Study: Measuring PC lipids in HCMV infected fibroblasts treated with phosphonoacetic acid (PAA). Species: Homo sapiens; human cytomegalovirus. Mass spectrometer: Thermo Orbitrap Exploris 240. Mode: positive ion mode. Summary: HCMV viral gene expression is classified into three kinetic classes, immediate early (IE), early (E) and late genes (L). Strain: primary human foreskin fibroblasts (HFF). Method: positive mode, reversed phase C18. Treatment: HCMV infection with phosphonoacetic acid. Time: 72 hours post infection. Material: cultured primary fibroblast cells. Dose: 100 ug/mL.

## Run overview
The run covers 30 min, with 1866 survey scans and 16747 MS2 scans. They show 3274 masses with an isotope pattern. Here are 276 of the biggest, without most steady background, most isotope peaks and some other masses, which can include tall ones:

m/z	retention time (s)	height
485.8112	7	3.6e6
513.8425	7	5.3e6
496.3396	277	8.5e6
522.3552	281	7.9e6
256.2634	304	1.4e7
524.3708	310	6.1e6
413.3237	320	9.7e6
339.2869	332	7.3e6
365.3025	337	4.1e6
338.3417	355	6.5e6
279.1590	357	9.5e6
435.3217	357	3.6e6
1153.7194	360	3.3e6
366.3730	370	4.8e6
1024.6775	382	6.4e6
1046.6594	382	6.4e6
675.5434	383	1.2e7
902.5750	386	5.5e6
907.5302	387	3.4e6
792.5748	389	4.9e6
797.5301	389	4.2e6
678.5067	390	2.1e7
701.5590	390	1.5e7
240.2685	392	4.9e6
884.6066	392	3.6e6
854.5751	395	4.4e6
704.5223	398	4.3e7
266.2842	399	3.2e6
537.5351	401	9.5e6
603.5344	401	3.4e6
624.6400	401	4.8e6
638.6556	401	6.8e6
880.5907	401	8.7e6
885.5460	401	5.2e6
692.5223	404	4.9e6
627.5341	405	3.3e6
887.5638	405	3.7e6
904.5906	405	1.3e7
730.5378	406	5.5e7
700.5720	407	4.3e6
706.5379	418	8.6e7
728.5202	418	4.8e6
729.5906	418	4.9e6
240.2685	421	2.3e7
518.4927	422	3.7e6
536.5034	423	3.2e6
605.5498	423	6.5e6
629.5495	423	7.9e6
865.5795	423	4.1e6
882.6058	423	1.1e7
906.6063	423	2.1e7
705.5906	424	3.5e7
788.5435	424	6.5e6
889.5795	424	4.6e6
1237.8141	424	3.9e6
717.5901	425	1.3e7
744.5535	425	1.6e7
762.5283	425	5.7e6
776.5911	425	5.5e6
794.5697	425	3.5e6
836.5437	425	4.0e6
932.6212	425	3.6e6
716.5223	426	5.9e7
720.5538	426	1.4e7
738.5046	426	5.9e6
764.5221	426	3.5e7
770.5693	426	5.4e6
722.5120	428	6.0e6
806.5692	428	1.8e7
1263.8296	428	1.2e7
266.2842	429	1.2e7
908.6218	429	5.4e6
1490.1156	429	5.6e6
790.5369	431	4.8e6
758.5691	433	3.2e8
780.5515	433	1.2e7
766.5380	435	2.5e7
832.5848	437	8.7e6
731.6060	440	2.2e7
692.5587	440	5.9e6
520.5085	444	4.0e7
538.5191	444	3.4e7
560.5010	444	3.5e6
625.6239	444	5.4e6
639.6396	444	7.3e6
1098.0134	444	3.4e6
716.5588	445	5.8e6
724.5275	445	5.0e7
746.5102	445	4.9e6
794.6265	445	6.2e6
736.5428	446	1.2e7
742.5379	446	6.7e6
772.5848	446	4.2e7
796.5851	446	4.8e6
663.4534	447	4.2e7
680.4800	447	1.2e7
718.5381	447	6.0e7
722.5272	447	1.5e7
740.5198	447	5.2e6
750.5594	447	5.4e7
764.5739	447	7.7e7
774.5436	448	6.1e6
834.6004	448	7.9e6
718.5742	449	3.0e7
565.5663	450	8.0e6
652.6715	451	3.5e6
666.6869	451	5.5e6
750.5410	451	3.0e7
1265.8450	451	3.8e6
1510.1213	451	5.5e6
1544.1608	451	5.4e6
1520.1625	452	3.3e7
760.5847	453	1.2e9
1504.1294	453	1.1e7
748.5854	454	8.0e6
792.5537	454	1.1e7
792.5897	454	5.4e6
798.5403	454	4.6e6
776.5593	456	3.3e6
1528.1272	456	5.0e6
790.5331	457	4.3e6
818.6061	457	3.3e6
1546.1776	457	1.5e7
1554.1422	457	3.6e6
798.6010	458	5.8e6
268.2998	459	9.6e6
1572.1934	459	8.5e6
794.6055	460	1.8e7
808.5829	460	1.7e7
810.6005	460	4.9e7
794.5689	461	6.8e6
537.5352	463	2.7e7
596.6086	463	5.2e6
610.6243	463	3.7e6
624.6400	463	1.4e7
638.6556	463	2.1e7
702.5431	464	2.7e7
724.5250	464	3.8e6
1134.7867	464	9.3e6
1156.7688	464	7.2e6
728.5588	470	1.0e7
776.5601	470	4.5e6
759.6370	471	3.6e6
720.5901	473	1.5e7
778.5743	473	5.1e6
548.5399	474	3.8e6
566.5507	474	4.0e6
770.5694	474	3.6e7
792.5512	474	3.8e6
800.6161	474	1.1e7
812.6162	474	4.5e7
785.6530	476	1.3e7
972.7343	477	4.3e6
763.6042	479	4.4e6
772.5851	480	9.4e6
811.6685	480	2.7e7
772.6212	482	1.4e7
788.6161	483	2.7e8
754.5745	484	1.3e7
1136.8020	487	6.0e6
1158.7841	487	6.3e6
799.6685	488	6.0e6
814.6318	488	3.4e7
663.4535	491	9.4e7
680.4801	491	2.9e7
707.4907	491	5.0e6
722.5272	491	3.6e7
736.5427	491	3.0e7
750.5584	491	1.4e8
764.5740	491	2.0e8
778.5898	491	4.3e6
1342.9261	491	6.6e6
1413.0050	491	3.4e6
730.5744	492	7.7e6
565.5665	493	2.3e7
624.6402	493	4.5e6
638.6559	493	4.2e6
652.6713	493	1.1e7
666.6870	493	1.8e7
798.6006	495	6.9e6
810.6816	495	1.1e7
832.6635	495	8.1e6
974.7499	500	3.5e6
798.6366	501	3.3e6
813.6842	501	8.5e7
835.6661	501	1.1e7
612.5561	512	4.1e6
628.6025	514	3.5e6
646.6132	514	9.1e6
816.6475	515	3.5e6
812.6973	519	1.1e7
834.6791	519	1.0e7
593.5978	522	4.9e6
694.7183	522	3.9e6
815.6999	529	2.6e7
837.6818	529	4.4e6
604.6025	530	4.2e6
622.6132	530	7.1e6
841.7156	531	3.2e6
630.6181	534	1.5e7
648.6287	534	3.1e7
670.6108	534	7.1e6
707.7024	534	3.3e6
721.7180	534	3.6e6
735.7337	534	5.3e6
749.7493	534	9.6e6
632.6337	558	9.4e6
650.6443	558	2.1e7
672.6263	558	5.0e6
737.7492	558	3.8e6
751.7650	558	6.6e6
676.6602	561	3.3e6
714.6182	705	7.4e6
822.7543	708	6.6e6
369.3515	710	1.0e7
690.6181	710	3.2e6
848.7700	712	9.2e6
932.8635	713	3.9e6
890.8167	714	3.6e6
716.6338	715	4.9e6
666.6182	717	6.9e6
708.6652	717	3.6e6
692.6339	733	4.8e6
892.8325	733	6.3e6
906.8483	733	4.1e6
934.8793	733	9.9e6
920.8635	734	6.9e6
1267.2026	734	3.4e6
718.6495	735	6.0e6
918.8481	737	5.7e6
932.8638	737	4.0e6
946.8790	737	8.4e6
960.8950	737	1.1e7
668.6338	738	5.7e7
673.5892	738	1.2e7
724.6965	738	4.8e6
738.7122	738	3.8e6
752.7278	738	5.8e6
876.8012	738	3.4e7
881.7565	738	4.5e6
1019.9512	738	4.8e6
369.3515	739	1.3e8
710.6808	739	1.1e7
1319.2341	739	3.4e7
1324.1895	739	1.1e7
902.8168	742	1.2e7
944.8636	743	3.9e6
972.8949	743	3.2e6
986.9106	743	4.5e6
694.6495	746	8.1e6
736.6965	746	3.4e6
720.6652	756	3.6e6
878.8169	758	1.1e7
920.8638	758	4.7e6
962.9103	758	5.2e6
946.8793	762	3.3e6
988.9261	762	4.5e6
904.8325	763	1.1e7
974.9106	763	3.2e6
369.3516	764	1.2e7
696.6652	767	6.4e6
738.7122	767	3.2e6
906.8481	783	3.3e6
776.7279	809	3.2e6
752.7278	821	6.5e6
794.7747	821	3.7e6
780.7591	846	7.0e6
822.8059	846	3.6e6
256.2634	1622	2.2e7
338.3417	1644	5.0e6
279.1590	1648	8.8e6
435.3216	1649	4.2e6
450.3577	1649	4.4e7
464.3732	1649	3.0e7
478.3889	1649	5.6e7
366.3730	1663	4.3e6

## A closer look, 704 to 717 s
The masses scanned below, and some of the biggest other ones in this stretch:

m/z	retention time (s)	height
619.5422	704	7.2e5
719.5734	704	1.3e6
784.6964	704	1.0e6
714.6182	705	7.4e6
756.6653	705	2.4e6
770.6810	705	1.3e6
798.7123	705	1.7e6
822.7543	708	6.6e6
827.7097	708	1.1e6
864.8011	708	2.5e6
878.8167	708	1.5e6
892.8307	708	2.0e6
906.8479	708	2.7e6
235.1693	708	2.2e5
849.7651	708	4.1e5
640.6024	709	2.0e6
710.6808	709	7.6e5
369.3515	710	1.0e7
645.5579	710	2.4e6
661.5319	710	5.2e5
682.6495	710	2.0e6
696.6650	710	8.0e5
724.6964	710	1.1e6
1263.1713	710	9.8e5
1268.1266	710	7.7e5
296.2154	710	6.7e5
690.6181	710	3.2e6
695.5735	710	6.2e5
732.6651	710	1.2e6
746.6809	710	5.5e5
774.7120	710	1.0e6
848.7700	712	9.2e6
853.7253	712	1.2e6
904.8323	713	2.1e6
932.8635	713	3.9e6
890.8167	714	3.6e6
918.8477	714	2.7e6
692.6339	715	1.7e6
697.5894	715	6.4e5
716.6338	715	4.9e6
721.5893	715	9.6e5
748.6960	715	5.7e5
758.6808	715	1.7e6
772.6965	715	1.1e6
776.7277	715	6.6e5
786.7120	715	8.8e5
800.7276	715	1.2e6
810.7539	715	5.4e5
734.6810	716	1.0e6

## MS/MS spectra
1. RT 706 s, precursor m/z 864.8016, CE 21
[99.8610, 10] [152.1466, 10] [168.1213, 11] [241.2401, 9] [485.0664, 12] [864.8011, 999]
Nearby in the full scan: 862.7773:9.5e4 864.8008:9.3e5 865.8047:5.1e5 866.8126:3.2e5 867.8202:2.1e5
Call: Tentative composition C54H106NO6+. This scan alone may not settle the call.

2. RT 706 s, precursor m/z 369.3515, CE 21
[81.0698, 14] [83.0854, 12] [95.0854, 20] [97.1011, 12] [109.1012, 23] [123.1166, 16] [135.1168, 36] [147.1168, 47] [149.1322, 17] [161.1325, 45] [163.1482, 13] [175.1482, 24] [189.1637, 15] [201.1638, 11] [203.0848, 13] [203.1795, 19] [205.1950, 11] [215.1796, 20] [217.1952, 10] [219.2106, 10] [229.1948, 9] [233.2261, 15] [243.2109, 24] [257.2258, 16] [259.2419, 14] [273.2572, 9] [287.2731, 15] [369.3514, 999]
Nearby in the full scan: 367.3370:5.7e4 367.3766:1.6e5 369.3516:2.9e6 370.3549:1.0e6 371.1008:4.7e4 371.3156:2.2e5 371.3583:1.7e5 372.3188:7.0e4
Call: The ion is C27H45+. Likely class: Steroids and steroid derivatives.
Peak formulas, by exact mass:
  369.3514: precursor
  287.2731: C21H35+
  273.2572: C20H33+
  259.2419: C19H31+
  257.2258: C19H29+
  243.2109: C18H27+
  233.2261: C17H29+
  229.1948: C17H25+
  219.2106: C16H27+
  217.1952: C16H25+
  215.1796: C16H23+
  205.1950: C15H25+
  203.1795: C15H23+
  201.1638: C15H21+
  189.1637: C14H21+
  175.1482: C13H19+
  163.1482: C12H19+
  161.1325: C12H17+
  149.1322: C11H17+
  147.1168: C11H15+
  135.1168: C10H15+
  123.1166: C9H15+
  109.1012: C8H13+
  97.1011: C7H13+
  95.0854: C7H11+
  83.0854: C6H11+
  81.0698: C6H9+

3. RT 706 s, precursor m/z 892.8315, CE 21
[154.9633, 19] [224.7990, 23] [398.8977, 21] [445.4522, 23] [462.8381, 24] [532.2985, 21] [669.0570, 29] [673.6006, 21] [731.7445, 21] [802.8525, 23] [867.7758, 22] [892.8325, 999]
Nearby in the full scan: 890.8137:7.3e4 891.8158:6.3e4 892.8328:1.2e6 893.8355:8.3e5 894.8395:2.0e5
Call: Tentative composition C56H110NO6+. This scan alone may not settle the call.

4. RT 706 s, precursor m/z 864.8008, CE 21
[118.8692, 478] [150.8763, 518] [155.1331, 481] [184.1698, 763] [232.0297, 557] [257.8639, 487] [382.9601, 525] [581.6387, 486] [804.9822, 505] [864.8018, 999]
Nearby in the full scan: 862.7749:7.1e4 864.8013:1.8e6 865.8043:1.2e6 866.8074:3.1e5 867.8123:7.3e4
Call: Tentative composition C54H106NO6+. This scan alone may not settle the call. Some main peaks are unassigned, so the spectrum may be mixed.

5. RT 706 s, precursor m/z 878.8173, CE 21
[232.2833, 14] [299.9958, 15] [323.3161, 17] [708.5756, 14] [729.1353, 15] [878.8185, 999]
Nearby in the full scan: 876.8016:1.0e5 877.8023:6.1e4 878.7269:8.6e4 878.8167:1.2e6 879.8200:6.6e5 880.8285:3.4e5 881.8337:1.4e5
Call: Tentative composition C55H108NO6+. This scan alone may not settle the call.

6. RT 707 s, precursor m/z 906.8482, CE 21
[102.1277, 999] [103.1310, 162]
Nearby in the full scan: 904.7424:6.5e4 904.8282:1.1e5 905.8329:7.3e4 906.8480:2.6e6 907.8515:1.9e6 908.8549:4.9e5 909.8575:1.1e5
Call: The ion is C57H112NO6+.

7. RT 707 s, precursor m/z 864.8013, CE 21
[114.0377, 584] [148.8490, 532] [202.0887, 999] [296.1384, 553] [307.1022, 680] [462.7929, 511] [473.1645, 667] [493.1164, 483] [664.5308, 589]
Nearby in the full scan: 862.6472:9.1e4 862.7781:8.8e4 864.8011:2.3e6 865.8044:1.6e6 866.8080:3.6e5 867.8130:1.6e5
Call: Tentative composition C54H106NO6+. This scan alone may not settle the call. Some main peaks are unassigned, so the spectrum may be mixed.

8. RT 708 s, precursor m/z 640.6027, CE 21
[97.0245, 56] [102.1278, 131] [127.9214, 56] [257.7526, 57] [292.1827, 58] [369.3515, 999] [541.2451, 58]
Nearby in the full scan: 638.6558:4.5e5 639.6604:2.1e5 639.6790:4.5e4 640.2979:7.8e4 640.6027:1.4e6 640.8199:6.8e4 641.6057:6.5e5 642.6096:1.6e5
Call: Tentative composition C43H78NO2+. Likely class: Steroids and steroid derivatives.
Peak formulas, by exact mass:
  369.3515: C27H45+

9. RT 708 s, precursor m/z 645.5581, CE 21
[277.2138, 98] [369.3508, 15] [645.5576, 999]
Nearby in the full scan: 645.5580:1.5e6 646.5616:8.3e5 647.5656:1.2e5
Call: Comes out with scan 8, and the two masses fit one molecule, C43H74O2, as [M+NH4]+ there and [M+Na]+ here. A weak lead: CE 16:1, C43H74O2, [M+Na]+.
Peak formulas, by exact mass:
  645.5576: precursor
  369.3508: C27H45+
  277.2138: C16H30NaO2+

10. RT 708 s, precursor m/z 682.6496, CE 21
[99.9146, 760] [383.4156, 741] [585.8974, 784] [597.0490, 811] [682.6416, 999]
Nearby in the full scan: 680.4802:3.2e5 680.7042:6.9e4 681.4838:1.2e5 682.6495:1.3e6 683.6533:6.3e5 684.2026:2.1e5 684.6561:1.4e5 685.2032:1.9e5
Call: Likely siloxane background ion. This scan alone may not settle the call.

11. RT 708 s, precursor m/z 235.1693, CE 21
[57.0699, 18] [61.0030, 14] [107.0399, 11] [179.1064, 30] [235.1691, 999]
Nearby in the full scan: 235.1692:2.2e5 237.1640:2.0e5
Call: Likely formula C15H22O2 ([M+H]+, ion C15H23O2+).
Peak formulas, by exact mass:
  235.1691: precursor
  179.1064: C11H15O2+
  57.0699: C4H9+

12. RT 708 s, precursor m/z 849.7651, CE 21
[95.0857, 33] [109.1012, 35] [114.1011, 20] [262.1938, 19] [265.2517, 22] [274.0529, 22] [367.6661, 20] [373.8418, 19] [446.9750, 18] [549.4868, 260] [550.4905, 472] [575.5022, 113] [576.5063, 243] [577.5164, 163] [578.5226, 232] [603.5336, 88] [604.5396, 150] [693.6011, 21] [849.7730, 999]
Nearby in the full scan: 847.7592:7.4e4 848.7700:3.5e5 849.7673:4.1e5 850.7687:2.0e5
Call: No annotation.

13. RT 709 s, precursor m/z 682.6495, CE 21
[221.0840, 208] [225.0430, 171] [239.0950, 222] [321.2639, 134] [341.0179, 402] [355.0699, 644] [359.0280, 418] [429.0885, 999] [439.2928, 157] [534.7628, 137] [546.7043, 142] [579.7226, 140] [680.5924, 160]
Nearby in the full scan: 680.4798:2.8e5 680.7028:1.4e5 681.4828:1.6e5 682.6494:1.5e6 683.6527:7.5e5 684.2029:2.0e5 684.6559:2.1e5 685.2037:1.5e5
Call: Likely siloxane background ion.

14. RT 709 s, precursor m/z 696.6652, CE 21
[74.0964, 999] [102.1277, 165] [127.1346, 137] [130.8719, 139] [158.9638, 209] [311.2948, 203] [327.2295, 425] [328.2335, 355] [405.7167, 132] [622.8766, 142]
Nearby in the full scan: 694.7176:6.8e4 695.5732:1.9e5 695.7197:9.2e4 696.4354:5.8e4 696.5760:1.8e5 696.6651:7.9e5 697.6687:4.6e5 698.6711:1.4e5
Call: Tentative composition C47H86NO2+.
Peak formulas, by exact mass:
  311.2948: C20H39O2+

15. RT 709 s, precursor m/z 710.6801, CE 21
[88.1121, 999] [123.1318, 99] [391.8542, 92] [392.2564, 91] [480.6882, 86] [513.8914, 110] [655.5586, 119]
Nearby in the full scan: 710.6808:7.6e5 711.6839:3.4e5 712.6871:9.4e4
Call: Tentative composition C48H88NO2+. This scan alone may not settle the call.

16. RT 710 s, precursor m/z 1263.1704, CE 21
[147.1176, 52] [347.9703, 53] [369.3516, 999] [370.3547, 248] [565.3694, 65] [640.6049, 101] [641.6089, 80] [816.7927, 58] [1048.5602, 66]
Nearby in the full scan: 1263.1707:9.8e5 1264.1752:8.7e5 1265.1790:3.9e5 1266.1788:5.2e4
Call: Comes out with scan 8, and the two masses fit one molecule, C43H74O2, as [M+NH4]+ there and [2M+NH4]+ here. A weak lead: CE 16:1, C43H74O2, [2M+NH4]+. This ion alone may not settle the call.
Peak formulas, by exact mass:
  369.3516: C27H45+
  147.1176: C11H15+

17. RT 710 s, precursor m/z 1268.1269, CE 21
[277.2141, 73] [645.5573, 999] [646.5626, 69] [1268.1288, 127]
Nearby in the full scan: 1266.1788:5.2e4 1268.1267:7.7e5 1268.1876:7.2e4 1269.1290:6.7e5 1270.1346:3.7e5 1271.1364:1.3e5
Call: Appears at about the same time as scan 9, and the two masses fit one molecule, C43H74O2, as [M+Na]+ there and [2M+Na]+ here. That would make the ion C86H148NaO4+.

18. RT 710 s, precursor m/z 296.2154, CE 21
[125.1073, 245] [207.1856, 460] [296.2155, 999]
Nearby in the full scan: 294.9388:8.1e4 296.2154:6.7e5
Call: Candidate ion formulas, none certain: C16H30N3S+ 0.83. Assuming C16H30N3S+: assigned product ions: 207.1856 C13H23N2+, 125.1073 C7H13N2+.

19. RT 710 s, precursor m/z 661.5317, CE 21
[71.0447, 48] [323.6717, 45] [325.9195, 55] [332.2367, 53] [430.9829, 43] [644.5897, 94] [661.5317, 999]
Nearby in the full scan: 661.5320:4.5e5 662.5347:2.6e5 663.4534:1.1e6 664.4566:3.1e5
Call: Elutes with scan 9, and together they fit one molecule, C43H74O2, as [M+Na]+ there and [M+K]+ here. So this ion is probably C43H74KO2+.

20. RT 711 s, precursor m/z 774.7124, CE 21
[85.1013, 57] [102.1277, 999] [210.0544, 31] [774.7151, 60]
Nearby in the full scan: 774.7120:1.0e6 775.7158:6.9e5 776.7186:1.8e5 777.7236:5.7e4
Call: No annotation.

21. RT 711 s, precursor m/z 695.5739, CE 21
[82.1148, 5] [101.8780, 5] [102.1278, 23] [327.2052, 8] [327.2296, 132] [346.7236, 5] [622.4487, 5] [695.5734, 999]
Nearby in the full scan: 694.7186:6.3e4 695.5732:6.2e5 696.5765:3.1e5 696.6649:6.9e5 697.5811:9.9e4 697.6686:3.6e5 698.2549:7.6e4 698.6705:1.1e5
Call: A weak lead: CE 20:4, C47H76O2, [M+Na]+. This ion alone may not settle the call.
Peak formulas, by exact mass:
  695.5734: precursor
  327.2296: C20H32NaO2+

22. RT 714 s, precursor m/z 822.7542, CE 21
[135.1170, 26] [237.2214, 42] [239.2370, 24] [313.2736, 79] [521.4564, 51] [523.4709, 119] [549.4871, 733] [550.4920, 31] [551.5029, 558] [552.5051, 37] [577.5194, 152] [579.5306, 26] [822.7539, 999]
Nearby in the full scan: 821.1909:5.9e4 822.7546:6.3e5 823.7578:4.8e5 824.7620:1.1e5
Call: Lipid: TG 48:1 (C51H96O6, [M+NH4]+). Sum composition; the individual chains are not resolved.
Peak formulas, by exact mass:
  822.7539: precursor
  577.5194: C37H69O4+
  551.5029: C35H67O4+
  549.4871: C35H65O4+
  523.4709: C33H63O4+
  521.4564: C33H61O4+
  313.2736: C19H37O3+
  237.2214: C16H29O+

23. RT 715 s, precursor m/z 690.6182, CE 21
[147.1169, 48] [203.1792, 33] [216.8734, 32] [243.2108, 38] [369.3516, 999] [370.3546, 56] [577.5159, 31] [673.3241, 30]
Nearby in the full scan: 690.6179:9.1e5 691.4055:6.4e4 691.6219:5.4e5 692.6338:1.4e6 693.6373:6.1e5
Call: Elutes with scan 21, and together they fit one molecule, C47H76O2, as [M+Na]+ there and [M+NH4]+ here. Level 3: CE 20:4 | C47H76O2 | [M+NH4]+.
Peak formulas, by exact mass:
  369.3516: C27H45+
  147.1169: C11H15+

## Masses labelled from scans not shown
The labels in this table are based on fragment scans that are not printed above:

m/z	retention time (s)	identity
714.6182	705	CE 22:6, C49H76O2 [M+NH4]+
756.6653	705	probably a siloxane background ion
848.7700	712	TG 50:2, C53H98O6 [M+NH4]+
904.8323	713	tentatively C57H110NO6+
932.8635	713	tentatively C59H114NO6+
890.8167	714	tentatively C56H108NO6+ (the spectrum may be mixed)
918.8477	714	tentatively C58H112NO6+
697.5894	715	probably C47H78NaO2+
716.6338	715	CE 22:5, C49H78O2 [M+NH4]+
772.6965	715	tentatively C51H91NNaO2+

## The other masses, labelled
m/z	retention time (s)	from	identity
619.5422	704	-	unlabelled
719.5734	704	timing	probably [M+Na]+ of the molecule that gives 714.6182 (CE 22:6)
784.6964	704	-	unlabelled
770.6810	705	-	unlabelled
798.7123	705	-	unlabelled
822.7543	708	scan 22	TG 48:1, C51H96O6 [M+NH4]+
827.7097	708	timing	probably [M+Na]+ of the molecule that gives 822.7543 (TG 48:1)
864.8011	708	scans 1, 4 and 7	tentatively C54H106NO6+
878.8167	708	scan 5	tentatively C55H108NO6+
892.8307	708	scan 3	tentatively C56H110NO6+
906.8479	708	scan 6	C57H112NO6+
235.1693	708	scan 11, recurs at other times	probably C15H22O2 [M+H]+ (perhaps background, or a peak's tail)
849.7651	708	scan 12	unlabelled
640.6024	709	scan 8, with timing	probably [M+NH4]+ of the molecule that gives 645.5579 (tentatively CE 16:1)
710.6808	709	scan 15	tentatively C48H88NO2+
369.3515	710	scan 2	C27H45+
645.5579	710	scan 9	tentatively CE 16:1, C43H74O2 [M+Na]+
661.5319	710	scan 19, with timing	probably [M+K]+ of the molecule that gives 645.5579 (tentatively CE 16:1)
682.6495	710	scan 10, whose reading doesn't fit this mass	unlabelled
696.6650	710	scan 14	tentatively C47H86NO2+
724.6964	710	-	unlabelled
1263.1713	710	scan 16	tentatively CE 16:1, C43H74O2 [2M+NH4]+
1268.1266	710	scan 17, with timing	probably [2M+Na]+ of the molecule that gives 645.5579 (tentatively CE 16:1)
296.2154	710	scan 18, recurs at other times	unlabelled (perhaps background, or a peak's tail)
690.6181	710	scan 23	CE 20:4, C47H76O2 [M+NH4]+
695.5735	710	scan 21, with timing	probably [M+Na]+ of the molecule that gives 690.6181 (CE 20:4)
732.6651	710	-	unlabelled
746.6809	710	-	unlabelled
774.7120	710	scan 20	unlabelled
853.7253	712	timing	probably [M+Na]+ of the molecule that gives 848.7700 (TG 50:2)
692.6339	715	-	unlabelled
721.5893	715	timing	probably [M+Na]+ of the molecule that gives 716.6338 (CE 22:5)
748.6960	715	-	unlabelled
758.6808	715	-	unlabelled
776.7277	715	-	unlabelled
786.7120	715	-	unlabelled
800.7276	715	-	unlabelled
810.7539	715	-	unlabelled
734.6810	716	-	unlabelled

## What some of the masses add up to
- At 705 s, 2 masses probably come from one molecule, CE 22:6 (C49H76O2): 714.6182 [M+NH4]+ and 719.5734 [M+Na]+.
- At 708 s, 2 masses probably come from one molecule, TG 48:1 (C51H96O6): 822.7543 [M+NH4]+ and 827.7097 [M+Na]+.
- At 710 s, 4 masses probably come from one molecule, tentatively CE 16:1 (C43H74O2): 645.5579 [M+Na]+, 640.6024 [M+NH4]+, 661.5319 [M+K]+ and 1268.1266 [2M+Na]+.
- At 710 s, 2 masses probably come from one molecule, CE 20:4 (C47H76O2): 690.6181 [M+NH4]+ and 695.5735 [M+Na]+.
- At 712 s, 2 masses probably come from one molecule, TG 50:2 (C53H98O6): 848.7700 [M+NH4]+ and 853.7253 [M+Na]+.
- At 715 s, 2 masses probably come from one molecule, CE 22:5 (C49H78O2): 716.6338 [M+NH4]+ and 721.5893 [M+Na]+.